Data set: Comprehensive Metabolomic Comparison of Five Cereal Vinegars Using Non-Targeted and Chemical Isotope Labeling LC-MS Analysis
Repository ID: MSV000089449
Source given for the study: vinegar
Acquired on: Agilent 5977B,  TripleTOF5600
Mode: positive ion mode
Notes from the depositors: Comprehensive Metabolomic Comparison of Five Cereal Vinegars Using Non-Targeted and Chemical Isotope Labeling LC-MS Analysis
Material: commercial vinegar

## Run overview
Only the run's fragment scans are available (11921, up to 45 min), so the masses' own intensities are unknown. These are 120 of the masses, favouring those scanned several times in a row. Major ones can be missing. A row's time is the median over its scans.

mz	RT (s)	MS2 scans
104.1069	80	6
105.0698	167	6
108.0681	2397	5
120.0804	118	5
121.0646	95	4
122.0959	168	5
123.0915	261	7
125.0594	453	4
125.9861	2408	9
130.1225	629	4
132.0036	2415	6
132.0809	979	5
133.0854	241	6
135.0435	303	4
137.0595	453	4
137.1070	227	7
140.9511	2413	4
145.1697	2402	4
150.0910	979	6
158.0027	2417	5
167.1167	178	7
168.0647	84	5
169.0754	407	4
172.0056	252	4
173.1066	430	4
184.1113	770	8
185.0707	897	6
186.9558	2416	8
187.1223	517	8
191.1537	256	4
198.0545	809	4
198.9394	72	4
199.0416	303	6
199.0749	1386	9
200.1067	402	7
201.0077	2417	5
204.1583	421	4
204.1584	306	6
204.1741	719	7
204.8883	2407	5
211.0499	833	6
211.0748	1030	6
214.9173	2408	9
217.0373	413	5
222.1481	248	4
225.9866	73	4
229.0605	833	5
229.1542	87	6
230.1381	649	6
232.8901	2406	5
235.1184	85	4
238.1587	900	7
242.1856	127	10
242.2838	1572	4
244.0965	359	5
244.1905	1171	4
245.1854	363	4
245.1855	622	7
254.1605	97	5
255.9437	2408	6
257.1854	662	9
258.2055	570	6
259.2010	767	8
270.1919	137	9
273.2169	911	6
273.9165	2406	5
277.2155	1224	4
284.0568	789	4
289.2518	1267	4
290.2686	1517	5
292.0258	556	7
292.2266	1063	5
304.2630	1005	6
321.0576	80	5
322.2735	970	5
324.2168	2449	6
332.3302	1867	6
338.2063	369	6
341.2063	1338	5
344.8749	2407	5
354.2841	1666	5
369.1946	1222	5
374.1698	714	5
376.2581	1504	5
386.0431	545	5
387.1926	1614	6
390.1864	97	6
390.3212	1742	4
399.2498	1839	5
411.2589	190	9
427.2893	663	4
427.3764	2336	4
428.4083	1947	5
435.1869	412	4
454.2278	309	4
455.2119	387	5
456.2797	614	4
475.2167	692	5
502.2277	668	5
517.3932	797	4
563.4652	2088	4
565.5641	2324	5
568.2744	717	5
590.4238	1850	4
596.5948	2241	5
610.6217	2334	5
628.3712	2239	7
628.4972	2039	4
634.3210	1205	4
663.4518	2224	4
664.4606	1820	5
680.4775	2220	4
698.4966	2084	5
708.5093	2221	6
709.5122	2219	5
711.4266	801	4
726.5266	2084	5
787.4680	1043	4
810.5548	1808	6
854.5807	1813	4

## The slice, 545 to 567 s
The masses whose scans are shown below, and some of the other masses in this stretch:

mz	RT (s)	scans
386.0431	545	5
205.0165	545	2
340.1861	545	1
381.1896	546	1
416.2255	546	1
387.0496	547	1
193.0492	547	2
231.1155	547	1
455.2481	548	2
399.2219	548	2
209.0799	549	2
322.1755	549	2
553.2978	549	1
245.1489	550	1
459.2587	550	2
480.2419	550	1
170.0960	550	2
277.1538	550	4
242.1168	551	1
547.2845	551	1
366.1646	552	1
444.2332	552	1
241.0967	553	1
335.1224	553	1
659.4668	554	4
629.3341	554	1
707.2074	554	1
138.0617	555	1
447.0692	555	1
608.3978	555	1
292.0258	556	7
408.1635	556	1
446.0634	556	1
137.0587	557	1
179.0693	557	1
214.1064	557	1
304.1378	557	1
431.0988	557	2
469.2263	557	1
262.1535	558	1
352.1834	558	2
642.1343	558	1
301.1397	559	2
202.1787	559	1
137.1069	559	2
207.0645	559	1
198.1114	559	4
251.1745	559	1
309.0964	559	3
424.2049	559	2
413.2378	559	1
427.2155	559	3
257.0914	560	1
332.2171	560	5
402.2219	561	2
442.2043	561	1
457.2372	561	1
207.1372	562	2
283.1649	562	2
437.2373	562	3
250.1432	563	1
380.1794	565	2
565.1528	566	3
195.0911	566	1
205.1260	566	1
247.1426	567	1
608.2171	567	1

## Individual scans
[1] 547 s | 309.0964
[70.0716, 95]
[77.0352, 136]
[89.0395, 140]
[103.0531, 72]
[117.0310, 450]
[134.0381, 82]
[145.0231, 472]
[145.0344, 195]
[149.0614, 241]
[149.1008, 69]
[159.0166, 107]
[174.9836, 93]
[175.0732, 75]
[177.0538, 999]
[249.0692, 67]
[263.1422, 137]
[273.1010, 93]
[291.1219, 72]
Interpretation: Ion formula probably C15H17O7+. May be an in-source fragment.

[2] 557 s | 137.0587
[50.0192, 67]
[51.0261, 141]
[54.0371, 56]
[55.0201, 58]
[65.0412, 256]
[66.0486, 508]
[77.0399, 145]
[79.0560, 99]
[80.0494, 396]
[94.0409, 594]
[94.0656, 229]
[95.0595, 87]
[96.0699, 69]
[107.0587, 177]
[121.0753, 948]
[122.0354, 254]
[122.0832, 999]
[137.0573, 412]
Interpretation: Ion formula probably C8H9O2+. Much of the strong signal is not assigned to this ion.

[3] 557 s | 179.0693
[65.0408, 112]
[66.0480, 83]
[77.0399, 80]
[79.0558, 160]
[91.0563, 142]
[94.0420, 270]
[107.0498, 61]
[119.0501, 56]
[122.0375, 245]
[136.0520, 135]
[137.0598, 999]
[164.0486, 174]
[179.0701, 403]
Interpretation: Mass differences fit C2H2O to 137.0598. Formula candidates: C10H11O3+, score 0.93. Assuming C10H11O3+: fragments: 137.0598 C8H9O2+, 119.0501 C8H7O+, 107.0498 C7H7O+. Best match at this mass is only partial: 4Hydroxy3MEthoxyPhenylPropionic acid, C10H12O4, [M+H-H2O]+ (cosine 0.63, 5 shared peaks).

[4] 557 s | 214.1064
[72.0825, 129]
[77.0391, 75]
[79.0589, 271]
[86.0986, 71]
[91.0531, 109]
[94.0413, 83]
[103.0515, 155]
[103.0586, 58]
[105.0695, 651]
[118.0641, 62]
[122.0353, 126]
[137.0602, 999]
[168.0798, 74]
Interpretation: Ion formula probably C10H16NO4+. Another ion of the same compound would help confirm this. Confidence 0.62.
Peak formulas, by exact mass:
  m/z 77.0391 C6H5+
  m/z 105.0695 C8H9+
  m/z 118.0641 C8H8N+
  m/z 122.0353 C7H6O2+•
  m/z 137.0602 C8H9O2+ loss of C2H7NO2

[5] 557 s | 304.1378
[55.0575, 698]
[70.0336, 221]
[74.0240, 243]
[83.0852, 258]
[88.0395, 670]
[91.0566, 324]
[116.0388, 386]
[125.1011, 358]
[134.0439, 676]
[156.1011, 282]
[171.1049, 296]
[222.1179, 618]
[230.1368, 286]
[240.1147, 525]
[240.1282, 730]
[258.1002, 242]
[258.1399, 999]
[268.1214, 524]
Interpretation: Ion formula probably C13H22NO7+. Much of the strong signal is not assigned to this ion.

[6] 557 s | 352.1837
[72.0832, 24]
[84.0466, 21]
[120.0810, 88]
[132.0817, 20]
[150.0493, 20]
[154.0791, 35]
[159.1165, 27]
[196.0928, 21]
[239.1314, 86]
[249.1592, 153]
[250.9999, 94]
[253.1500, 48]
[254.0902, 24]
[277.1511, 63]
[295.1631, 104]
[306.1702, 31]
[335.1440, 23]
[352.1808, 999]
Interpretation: By mass alone: 159.1165 C12H15+, 132.0817 C9H10N+, 120.0810 C8H10N+. No confident formula. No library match.

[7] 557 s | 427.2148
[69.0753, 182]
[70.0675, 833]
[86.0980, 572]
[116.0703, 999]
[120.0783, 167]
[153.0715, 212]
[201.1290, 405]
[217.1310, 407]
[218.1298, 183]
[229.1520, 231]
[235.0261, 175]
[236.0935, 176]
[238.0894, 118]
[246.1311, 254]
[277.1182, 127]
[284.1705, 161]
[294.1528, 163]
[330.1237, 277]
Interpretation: By mass alone: 116.0703 C5H10NO2+. No confident formula. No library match.

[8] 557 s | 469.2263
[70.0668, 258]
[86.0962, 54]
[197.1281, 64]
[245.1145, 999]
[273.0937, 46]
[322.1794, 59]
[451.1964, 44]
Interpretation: Likely formula C21H32N4O8 ([M+H]+, ion C21H33N4O8+). Confidence 0.96. Class: Polypeptides.
Peak formulas, by exact mass:
  m/z 86.0962 C5H12N+
  m/z 197.1281 C10H17N2O2+
  m/z 245.1145 C10H17N2O5+
Chance of each structure for C21H32N4O8 [M+H]+:
  CCC(C)C(NC(=O)C1CCC(=O)N1)C(=O)N1CCCC1C(=O)NC(CCC(=O)O)C(=O)O (in silico), p=0.14
  something else, p=0.86

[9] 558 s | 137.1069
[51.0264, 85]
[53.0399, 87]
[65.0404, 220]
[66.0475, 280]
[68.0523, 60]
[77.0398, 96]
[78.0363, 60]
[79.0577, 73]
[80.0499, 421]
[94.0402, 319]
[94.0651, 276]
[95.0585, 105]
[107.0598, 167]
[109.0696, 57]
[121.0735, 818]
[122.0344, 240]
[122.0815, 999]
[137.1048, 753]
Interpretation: By mass alone: 122.0815 C4H12NO3+, 94.0651 C6H8N+, 80.0499 C5H6N+. No confident formula. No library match.

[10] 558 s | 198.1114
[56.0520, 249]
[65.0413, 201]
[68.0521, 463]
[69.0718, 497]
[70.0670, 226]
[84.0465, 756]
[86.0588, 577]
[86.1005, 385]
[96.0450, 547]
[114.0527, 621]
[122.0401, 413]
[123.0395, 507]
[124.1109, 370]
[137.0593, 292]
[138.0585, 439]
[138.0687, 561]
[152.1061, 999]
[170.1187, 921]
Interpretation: Likely formula C10H15NO3 ([M+H]+, ion C10H16NO3+). Much of the strong signal is not assigned to this ion.

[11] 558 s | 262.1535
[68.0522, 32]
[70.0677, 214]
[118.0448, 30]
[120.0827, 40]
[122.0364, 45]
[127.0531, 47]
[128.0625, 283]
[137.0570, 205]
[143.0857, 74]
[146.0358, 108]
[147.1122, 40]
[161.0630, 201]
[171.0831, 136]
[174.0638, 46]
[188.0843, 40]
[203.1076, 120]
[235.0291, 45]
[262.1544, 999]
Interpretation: By mass alone: 147.1122 C6H15N2O2+, 143.0857 C11H11+. No confident formula. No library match.

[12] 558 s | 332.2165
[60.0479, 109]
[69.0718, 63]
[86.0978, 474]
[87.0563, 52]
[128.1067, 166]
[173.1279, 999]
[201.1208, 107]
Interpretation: Ion formula probably C15H30N3O5+. This spectrum alone may not be enough to confirm it. Confidence 0.83.
Peak formulas, by exact mass:
  m/z 87.0563 C3H7N2O+
  m/z 128.1067 C7H14NO+
  m/z 173.1279 C8H17N2O2+

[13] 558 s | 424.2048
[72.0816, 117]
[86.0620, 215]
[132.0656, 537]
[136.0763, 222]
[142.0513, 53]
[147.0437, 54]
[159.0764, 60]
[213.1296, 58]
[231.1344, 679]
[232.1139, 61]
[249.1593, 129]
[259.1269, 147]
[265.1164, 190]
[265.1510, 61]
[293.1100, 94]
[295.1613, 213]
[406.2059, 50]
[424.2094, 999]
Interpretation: Likely formula C20H29N3O7 ([M+H]+, ion C20H30N3O7+). Confidence 0.90. Class: Polypeptides. A better scan would help confirm this.
Peak formulas, by exact mass:
  m/z 72.0816 C4H10N+
  m/z 132.0656 C5H10NO3+
  m/z 136.0763 C8H10NO+
  m/z 147.0437 C9H7O2+
  m/z 159.0764 C6H11N2O3+
  m/z 231.1344 C10H19N2O4+
  m/z 232.1139 C17H14N+
  m/z 249.1593 C14H21N2O2+
  m/z 424.2094 C20H30N3O7+ (precursor)

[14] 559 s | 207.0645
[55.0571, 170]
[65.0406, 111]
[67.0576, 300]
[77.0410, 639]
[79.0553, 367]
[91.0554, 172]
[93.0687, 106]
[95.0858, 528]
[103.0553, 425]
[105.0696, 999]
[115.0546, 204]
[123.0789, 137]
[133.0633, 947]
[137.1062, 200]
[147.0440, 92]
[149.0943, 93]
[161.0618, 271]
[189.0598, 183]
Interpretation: Likely formula C11H10O4 ([M+H]+, ion C11H11O4+).

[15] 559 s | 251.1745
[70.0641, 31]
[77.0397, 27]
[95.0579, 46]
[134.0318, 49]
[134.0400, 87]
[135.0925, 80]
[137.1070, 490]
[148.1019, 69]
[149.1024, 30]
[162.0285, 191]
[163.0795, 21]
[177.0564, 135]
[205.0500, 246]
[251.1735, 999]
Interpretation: By mass alone: 137.1070 C8H13N2+, 77.0397 C6H5+, 70.0641 C4H8N+. No confident formula. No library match.

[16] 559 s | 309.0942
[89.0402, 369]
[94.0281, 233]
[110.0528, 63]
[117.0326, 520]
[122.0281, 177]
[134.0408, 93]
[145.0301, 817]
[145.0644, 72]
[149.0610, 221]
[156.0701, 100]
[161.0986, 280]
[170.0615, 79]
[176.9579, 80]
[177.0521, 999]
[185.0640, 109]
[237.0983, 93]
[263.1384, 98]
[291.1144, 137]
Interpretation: Mass differences fit C5H8O4 to 177.0521. No confident formula. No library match.

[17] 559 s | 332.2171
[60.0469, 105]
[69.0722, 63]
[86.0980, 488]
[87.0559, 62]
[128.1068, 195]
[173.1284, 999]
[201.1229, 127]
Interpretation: Likely formula C15H29N3O5 ([M+H]+, ion C15H30N3O5+). Confidence 0.99. Class: Carboxylic acids and derivatives.
Peak formulas, by exact mass:
  m/z 87.0559 C3H7N2O+
  m/z 128.1068 C7H14NO+
  m/z 173.1284 C8H17N2O2+
  m/z 201.1229 C9H17N2O3+
Chance of each structure for C15H29N3O5 [M+H]+:
  Ser-Ile-Ile, CCC(C)C(NC(=O)C(NC(=O)C(N)CO)C(C)CC)C(=O)O, p=0.16
  Ser-Ile-Leu, CCC(C)C(NC(=O)C(N)CO)C(=O)NC(CC(C)C)C(=O)O, p=0.10
  Ser-Leu-Leu, CC(C)CC(NC(=O)C(CC(C)C)NC(=O)C(N)CO)C(=O)O, p=0.04
  Ser-Leu-Ile, CCC(C)C(NC(=O)C(CC(C)C)NC(=O)C(N)CO)C(=O)O, p=0.04
  something else, p=0.66

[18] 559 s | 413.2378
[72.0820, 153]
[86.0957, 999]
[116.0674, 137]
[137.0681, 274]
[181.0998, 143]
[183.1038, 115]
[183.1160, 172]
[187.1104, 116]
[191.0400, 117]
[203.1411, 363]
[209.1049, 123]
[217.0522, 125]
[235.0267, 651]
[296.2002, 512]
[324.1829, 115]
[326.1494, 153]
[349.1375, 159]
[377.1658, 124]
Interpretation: By mass alone: 86.0957 C5H12N+, 72.0820 C4H10N+. No confident formula. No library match.

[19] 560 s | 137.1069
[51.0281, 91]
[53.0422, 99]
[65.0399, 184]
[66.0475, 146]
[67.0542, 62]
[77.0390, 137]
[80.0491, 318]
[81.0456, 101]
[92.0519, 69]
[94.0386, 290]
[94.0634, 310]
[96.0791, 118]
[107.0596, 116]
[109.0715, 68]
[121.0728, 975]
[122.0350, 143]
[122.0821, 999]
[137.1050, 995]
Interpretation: Mass differences fit C4H8 to 81.0456. By mass alone: 122.0821 C4H12NO3+, 81.0456 C4H5N2+, 80.0491 C5H6N+, 77.0390 C6H5+, 67.0542 C5H7+. No confident formula. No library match.

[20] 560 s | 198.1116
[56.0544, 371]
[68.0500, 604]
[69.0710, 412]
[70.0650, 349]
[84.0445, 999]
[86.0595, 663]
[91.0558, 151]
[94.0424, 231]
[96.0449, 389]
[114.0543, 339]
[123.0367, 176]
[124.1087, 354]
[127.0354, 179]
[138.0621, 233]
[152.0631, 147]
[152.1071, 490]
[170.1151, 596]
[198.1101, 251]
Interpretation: Likely formula C10H15NO3 ([M+H]+, ion C10H16NO3+). Confidence 0.82.
Peak formulas, by exact mass:
  m/z 68.0500 C4H6N+
  m/z 69.0710 C5H9+
  m/z 70.0650 C4H8N+
  m/z 84.0445 C4H6NO+
  m/z 86.0595 C4H8NO+
  m/z 94.0424 C6H6O+•
  m/z 96.0449 C5H6NO+
  m/z 114.0543 C5H8NO2+ loss of C5H8O
  m/z 152.1071 C9H14NO+ loss of CH2O2
Chance of each structure for C10H15NO3 [M+H]+:
  1,3-octadienoylglycine, CCCCC=CC(C=O)=NCC(=O)O, p=0.07
  1,6-octadienoylglycine, CC=CCCCC(C=O)=NCC(=O)O, p=0.05
  1,5-octadienoylglycine, CCC=CCCC(C=O)=NCC(=O)O, p=0.04
  something else, p=0.84

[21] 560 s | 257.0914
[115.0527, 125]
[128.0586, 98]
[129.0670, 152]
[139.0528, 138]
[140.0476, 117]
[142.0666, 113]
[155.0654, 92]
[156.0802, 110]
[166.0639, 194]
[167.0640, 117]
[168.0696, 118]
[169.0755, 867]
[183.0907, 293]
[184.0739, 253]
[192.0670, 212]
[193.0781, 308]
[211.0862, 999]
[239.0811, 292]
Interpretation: Likely formula C14H12N2O3 ([M+H]+, ion C14H13N2O3+). Confidence 1.00.
Peak formulas, by exact mass:
  m/z 140.0476 C7H8O3+•
  m/z 156.0802 C11H10N+
  m/z 169.0755 C11H9N2+ loss of C3H4O3
  m/z 183.0907 C12H11N2+ loss of C2H2O3
  m/z 192.0670 C10H10NO3+ loss of C4H3N
  m/z 211.0862 C13H11N2O+ loss of CH2O2
  m/z 239.0811 C14H11N2O2+ loss of H2O

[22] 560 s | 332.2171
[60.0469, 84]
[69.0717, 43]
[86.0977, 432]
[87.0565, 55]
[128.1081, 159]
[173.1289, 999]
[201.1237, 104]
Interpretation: Likely formula C15H29N3O5 ([M+H]+, ion C15H30N3O5+). Confidence 1.00. Class: Carboxylic acids and derivatives.
Peak formulas, by exact mass:
  m/z 128.1081 C7H14NO+
  m/z 173.1289 C8H17N2O2+
  m/z 201.1237 C9H17N2O3+
Chance of each structure for C15H29N3O5 [M+H]+:
  Ser-Ile-Ile, CCC(C)C(NC(=O)C(NC(=O)C(N)CO)C(C)CC)C(=O)O, p=0.16
  Ser-Ile-Leu, CCC(C)C(NC(=O)C(N)CO)C(=O)NC(CC(C)C)C(=O)O, p=0.10
  Ser-Leu-Leu, CC(C)CC(NC(=O)C(CC(C)C)NC(=O)C(N)CO)C(=O)O, p=0.04
  Ser-Leu-Ile, CCC(C)C(NC(=O)C(CC(C)C)NC(=O)C(N)CO)C(=O)O, p=0.04
  something else, p=0.66

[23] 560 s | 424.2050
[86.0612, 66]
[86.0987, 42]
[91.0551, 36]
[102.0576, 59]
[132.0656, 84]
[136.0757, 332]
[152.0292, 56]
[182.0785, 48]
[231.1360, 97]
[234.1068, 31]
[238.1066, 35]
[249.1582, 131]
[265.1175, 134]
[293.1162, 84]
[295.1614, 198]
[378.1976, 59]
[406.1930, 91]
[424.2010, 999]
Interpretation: By mass alone: 132.0656 C5H10NO3+, 91.0551 C7H7+, 86.0612 C4H8NO+. Formula candidates: C18H31N3NaO7+, score 0.15. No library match.

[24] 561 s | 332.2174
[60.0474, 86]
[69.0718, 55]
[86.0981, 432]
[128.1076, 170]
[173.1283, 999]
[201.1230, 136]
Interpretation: Likely formula C15H29N3O5 ([M+H]+, ion C15H30N3O5+). Confidence 0.99. Class: Carboxylic acids and derivatives.
Peak formulas, by exact mass:
  m/z 128.1076 C7H14NO+
  m/z 173.1283 C8H17N2O2+
  m/z 201.1230 C9H17N2O3+
Chance of each structure for C15H29N3O5 [M+H]+:
  Ser-Ile-Ile, CCC(C)C(NC(=O)C(NC(=O)C(N)CO)C(C)CC)C(=O)O, p=0.16
  Ser-Ile-Leu, CCC(C)C(NC(=O)C(N)CO)C(=O)NC(CC(C)C)C(=O)O, p=0.10
  Ser-Leu-Leu, CC(C)CC(NC(=O)C(CC(C)C)NC(=O)C(N)CO)C(=O)O, p=0.04
  Ser-Leu-Ile, CCC(C)C(NC(=O)C(CC(C)C)NC(=O)C(N)CO)C(=O)O, p=0.04
  something else, p=0.66

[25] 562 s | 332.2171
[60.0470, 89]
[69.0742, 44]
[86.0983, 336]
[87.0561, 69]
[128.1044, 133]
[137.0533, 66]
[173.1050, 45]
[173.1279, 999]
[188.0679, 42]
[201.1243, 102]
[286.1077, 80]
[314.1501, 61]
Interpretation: Ion formula probably C15H30N3O5+. This spectrum alone may not be enough to confirm it. Confidence 0.77.
Peak formulas, by exact mass:
  m/z 87.0561 C3H7N2O+
  m/z 173.1279 C8H17N2O2+
  m/z 201.1243 C9H17N2O3+

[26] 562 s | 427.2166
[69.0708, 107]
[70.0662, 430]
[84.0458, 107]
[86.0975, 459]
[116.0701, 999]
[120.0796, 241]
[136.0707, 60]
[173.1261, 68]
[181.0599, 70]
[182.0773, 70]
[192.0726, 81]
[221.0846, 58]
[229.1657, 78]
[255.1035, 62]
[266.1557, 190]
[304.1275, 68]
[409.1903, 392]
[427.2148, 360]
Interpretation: By mass alone: 116.0701 C5H10NO2+, 86.0975 C5H12N+, 70.0662 C4H8N+, 69.0708 C5H9+. No confident formula. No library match.

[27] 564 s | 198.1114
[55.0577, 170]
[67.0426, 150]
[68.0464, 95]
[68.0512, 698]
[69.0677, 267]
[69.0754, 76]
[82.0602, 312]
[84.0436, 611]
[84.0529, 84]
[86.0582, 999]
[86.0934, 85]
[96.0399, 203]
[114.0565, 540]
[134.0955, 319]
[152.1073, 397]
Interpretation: Ion formula C10H16NO3+; adduct and structure open. A better scan would help confirm this. Much of the strong signal is not assigned to this ion.

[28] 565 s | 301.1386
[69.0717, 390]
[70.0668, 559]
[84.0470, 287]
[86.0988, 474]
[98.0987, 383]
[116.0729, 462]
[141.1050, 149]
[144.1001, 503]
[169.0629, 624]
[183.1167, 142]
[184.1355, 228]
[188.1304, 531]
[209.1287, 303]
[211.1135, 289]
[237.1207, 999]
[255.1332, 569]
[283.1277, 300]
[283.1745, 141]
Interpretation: Mass differences fit H2O to 283.1277, CH2O2 to 255.1332. No confident formula. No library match.

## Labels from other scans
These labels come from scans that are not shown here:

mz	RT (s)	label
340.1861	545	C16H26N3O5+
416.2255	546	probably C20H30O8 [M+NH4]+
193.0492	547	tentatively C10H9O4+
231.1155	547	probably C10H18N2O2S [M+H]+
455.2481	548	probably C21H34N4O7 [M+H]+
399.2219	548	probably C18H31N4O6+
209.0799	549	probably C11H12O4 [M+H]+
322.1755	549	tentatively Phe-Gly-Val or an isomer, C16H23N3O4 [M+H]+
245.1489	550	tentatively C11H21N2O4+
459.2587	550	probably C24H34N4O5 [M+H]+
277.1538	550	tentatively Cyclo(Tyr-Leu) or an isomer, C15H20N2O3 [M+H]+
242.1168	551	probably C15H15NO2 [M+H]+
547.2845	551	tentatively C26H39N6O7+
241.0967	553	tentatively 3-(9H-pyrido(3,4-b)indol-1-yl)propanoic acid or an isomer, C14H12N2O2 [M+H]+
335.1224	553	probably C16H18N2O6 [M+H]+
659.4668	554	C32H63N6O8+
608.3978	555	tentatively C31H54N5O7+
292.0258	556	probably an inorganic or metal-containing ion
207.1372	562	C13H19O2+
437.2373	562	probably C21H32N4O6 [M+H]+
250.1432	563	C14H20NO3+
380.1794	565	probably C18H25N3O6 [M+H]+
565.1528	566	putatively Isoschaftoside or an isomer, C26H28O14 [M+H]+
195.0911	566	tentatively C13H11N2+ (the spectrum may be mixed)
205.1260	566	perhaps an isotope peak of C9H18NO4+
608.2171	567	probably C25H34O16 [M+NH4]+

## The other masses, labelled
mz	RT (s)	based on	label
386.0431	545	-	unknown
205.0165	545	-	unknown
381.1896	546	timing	probably [M+H-H2O]+ of the molecule that gives 416.2255 (C20H30O8)
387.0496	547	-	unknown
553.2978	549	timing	probably [2M+H]+ of the molecule that gives 277.1538 (tentatively Cyclo(Tyr-Leu) or an isomer)
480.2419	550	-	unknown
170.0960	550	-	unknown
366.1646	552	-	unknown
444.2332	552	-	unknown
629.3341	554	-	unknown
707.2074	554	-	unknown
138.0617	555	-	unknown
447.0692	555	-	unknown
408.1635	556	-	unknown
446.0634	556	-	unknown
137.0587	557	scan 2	tentatively C8H9O2+ (the spectrum may be mixed)
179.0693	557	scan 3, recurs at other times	unknown (perhaps background, or a peak's tail)
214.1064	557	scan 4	tentatively C10H16NO4+
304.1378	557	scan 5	tentatively C13H22NO7+ (the spectrum may be mixed)
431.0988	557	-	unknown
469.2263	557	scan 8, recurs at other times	probably C21H32N4O8 [M+H]+ (perhaps background, or a peak's tail)
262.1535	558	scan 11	unknown
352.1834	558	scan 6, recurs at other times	unknown (perhaps background, or a peak's tail)
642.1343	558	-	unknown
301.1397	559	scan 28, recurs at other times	unknown (perhaps background, or a peak's tail)
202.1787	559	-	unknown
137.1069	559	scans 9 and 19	unknown
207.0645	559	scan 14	probably C11H10O4 [M+H]+
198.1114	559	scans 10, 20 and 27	probably C10H15NO3 [M+H]+ (the spectrum may be mixed)
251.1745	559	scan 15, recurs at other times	unknown (perhaps background, or a peak's tail)
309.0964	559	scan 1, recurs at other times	tentatively C15H17O7+ (perhaps background, or a peak's tail)
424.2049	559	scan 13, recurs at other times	probably C20H29N3O7 [M+H]+ (perhaps background, or a peak's tail)
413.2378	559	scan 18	unknown
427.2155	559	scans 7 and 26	unknown
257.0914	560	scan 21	probably C14H12N2O3 [M+H]+
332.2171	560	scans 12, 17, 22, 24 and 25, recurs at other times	probably C15H29N3O5 [M+H]+ (perhaps background, or a peak's tail)
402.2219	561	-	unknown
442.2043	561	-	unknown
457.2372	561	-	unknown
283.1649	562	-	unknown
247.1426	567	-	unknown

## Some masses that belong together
- At 546 s, 2 masses probably come from one molecule, C20H30O8: 416.2255 [M+NH4]+ and 381.1896 [M+H-H2O]+.
- At 550 s, 2 masses probably come from one molecule, tentatively Cyclo(Tyr-Leu) or an isomer (C15H20N2O3): 277.1538 [M+H]+ and 553.2978 [2M+H]+.